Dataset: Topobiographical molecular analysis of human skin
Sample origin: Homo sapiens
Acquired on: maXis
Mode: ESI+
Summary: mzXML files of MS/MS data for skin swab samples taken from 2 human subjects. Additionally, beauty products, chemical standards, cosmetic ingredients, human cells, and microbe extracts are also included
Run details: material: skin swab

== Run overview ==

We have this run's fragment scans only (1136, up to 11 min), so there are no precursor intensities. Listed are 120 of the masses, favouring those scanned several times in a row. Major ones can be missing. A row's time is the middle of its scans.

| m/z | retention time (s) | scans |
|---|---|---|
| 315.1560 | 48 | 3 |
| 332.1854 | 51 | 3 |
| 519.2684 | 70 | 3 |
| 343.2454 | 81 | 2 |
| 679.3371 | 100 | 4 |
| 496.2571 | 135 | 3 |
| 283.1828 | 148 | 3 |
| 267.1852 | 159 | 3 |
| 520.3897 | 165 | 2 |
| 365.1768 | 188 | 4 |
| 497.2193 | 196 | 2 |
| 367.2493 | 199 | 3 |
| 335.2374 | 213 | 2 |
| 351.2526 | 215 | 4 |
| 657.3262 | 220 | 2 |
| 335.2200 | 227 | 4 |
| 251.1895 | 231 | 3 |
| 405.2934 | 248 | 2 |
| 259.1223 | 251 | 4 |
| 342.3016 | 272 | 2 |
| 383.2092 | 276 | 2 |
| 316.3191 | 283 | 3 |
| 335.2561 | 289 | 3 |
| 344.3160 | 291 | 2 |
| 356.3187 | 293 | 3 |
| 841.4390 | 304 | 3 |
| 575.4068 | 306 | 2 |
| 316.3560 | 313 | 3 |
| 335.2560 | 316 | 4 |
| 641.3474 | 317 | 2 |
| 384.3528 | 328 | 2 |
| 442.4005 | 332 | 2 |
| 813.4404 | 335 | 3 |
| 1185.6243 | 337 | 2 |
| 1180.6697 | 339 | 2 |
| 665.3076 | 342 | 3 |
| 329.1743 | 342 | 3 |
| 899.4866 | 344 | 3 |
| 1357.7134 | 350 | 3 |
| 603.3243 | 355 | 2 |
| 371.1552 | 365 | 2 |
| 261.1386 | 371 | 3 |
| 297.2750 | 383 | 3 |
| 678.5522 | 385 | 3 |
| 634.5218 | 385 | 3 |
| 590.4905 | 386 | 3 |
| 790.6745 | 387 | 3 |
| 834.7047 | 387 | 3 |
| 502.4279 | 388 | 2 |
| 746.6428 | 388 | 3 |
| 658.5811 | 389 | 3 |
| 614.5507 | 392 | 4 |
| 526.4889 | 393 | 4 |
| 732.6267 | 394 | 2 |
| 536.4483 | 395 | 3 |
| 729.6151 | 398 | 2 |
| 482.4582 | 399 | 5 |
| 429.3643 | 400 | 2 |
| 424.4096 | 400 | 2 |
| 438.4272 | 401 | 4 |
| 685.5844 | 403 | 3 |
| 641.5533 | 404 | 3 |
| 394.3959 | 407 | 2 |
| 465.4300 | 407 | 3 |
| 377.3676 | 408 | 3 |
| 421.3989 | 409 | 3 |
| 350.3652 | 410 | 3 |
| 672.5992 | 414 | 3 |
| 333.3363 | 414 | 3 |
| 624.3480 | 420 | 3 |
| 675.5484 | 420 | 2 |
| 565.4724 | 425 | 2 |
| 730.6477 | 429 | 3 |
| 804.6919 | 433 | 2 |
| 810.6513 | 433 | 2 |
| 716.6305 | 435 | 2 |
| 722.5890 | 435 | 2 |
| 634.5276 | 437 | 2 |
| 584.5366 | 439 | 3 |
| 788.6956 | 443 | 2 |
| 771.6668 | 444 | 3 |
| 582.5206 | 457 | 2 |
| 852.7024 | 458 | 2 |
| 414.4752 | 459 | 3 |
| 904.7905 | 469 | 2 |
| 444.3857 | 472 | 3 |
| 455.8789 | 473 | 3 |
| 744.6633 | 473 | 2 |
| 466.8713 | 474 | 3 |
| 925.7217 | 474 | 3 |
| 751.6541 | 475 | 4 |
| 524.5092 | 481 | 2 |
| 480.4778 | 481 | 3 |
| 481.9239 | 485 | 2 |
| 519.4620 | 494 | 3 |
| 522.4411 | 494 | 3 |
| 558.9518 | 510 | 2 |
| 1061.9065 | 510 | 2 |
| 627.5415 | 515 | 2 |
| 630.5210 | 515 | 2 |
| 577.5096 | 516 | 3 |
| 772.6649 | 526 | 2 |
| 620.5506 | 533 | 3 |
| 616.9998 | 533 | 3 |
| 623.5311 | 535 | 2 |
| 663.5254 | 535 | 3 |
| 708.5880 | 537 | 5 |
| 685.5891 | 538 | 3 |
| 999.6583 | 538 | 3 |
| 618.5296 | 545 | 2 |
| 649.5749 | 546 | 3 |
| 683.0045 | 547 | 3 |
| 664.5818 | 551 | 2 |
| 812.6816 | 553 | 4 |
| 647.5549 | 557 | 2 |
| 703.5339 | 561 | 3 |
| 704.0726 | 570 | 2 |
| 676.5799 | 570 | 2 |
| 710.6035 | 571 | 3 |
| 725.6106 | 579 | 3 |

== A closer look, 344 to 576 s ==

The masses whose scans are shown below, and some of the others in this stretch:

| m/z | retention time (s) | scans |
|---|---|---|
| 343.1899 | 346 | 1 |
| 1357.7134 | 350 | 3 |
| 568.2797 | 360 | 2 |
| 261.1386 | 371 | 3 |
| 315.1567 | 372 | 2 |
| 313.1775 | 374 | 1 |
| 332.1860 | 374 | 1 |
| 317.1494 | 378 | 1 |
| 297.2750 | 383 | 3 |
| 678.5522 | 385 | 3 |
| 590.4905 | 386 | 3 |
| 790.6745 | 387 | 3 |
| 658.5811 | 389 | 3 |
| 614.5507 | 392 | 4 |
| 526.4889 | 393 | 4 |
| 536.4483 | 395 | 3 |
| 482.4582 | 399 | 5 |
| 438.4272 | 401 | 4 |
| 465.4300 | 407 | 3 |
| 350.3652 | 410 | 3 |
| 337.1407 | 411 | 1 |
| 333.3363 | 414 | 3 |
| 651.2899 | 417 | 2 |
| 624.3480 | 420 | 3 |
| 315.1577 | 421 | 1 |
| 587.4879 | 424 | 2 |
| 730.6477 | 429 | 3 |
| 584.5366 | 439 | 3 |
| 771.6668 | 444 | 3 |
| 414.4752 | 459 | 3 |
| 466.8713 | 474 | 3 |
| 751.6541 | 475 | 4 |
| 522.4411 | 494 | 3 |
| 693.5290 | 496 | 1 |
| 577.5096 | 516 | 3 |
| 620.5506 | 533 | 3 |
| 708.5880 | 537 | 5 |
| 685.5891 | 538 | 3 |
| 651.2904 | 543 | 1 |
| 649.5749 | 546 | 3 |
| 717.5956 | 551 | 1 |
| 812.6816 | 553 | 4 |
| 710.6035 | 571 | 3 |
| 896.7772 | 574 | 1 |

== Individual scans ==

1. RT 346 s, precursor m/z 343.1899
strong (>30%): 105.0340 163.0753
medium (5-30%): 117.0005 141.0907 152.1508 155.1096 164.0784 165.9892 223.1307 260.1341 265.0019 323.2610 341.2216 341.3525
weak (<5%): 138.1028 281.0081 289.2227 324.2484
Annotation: Ion formula probably C21H27O4+. This scan alone may not settle the call.
Annotated peaks: m/z 105.0340 C7H5O+ | m/z 141.0907 C8H13O2+ | m/z 163.0753 C10H11O2+ | m/z 223.1307 C13H19O3+

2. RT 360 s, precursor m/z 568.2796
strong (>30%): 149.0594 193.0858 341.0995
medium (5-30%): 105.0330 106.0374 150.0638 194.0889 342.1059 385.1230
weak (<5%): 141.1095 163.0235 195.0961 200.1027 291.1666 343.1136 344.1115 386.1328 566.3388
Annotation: Ion formula probably C28H42NO11+.
Annotated peaks: m/z 105.0330 C7H5O+ | m/z 149.0594 C9H9O2+ | m/z 193.0858 C11H13O3+

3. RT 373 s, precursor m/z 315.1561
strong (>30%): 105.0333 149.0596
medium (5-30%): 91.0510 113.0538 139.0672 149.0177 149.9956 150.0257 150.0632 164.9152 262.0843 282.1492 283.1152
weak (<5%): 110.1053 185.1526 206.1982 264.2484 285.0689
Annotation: Ion formula probably C19H23O4+. This scan alone may not settle the call.
Annotated peaks: m/z 105.0333 C7H5O+ | m/z 149.0596 C9H9O2+

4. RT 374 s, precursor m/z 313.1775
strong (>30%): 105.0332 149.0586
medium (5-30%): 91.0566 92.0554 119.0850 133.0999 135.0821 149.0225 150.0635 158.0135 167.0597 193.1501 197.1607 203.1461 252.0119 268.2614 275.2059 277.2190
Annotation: Ion formula probably C20H25O3+.
Annotated peaks: m/z 105.0332 C7H5O+ | m/z 119.0850 C9H11+ | m/z 133.0999 C10H13+ | m/z 149.0225 C8H5O3+ | m/z 149.0586 C9H9O2+

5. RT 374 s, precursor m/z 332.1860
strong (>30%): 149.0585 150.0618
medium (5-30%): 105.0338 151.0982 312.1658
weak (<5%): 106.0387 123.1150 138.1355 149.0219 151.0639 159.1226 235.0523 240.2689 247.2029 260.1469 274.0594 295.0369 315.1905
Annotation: Ion formula probably C19H26NO4+.
Annotated peaks: m/z 105.0338 C7H5O+ | m/z 149.0585 C9H9O2+

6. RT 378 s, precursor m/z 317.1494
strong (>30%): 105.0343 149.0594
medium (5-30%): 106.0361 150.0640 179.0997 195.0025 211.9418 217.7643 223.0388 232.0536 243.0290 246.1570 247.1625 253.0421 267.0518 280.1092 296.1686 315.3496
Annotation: Ion formula probably C17H21N2O4+.
Annotated peaks: m/z 105.0343 C7H5O+ | m/z 149.0594 C9H9O2+ | m/z 179.0997 C6H15N2O4+

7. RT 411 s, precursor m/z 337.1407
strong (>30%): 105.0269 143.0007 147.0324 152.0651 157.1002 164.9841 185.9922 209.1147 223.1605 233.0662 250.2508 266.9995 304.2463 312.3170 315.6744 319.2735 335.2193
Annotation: Ion formula probably C19H22NaO4+. This ion alone may not settle the call.

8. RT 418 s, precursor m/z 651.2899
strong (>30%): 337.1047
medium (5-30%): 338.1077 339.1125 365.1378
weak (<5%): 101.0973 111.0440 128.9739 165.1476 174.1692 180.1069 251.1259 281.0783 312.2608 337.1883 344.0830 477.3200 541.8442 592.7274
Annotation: Ion formula probably C38H44NaO8+. This ion alone may not settle the call.

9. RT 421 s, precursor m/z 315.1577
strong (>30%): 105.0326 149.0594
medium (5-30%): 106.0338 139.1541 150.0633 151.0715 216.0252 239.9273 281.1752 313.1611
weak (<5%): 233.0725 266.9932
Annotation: Ion formula probably C17H24NaO4+.
Annotated peaks: m/z 105.0326 C7H5O+ | m/z 149.0594 C9H9O2+ | m/z 151.0715 C7H12NaO2+
Chance of each structure for C17H24O4 [M+Na]+: 0.20 2-octanoyloxyethyl benzoate, CCCCCCCC(=O)OCCOC(=O)c1ccccc1 | 0.05 2-(2-ethylhexanoyloxy)ethyl benzoate, CCCCC(CC)C(=O)OCCOC(=O)c1ccccc1 | 0.75 something else

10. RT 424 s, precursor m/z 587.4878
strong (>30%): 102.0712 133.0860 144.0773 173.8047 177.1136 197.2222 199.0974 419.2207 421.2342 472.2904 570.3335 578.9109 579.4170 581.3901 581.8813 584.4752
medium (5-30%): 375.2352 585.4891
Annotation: Ion formula probably C34H67O7+.

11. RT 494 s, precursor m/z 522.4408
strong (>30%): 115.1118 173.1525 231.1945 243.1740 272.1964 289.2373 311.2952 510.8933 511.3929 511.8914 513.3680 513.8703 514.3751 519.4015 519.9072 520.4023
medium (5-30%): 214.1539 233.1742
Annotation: Ion formula probably C28H60NO7+. This scan alone may not settle the call.

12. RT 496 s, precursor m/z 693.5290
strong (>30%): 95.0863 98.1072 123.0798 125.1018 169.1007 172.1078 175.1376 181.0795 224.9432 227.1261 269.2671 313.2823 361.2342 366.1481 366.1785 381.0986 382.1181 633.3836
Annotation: Ion formula probably C39H74NaO8+. This ion alone may not settle the call.

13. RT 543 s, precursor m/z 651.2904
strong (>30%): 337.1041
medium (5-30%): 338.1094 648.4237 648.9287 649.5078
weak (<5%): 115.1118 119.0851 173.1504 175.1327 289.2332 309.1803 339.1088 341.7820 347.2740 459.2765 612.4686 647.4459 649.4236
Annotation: Ion formula probably C38H44NaO8+. This ion alone may not settle the call.
Annotated peaks: m/z 115.1118 C7H15O+ | m/z 175.1327 C9H19O3+

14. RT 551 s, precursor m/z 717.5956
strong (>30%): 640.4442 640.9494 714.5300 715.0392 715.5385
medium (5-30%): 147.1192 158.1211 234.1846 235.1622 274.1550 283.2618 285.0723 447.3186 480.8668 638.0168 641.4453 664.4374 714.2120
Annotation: Ion formula probably C40H81N2O8+. This ion alone may not settle the call. Much of the strong signal is not assigned to this ion.

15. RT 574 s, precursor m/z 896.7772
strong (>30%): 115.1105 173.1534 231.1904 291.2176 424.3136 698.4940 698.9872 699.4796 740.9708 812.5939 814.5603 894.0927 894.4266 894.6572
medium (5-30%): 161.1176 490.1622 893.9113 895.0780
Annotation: Ion formula probably C57H102NO6+. This scan alone may not settle the call.

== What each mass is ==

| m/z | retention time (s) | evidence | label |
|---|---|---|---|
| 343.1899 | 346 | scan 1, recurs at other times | tentatively C21H27O4+ (perhaps background, or a peak's tail) |
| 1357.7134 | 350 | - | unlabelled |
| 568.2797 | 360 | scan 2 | tentatively C28H42NO11+ |
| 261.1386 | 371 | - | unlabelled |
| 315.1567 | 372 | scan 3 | tentatively C19H23O4+ |
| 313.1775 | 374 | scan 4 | tentatively C20H25O3+ |
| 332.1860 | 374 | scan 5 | tentatively C19H26NO4+ |
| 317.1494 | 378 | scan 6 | tentatively C17H21N2O4+ |
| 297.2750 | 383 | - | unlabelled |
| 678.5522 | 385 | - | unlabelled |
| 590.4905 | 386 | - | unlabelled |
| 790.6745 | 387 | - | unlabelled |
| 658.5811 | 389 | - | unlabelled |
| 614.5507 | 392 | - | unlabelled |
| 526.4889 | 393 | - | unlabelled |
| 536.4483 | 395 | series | probably a PEG-type polymer or detergent, one of a series with steps of C2H4O |
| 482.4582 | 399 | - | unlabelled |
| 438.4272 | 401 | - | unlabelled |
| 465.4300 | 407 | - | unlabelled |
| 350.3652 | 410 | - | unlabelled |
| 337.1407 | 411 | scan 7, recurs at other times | tentatively C19H22NaO4+ (perhaps background, or a peak's tail) |
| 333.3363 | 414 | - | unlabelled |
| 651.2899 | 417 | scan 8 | tentatively C38H44NaO8+ |
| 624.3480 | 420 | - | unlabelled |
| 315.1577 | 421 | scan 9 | tentatively C17H24NaO4+ |
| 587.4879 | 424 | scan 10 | tentatively C34H67O7+, in a PEG-type series, so probably a contaminant |
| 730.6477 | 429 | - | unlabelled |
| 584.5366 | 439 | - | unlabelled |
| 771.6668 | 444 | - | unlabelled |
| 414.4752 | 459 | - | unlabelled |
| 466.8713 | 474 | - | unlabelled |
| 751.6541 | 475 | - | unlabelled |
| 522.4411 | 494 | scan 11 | tentatively C28H60NO7+ |
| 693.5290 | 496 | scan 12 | tentatively C39H74NaO8+ |
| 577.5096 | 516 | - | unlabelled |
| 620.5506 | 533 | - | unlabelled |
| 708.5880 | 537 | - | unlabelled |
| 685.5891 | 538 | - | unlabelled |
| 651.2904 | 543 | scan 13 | tentatively C38H44NaO8+ |
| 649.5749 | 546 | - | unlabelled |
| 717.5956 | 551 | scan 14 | tentatively C40H81N2O8+ (the spectrum may be mixed) |
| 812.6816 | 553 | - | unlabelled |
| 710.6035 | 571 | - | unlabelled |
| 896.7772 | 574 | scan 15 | tentatively C57H102NO6+ |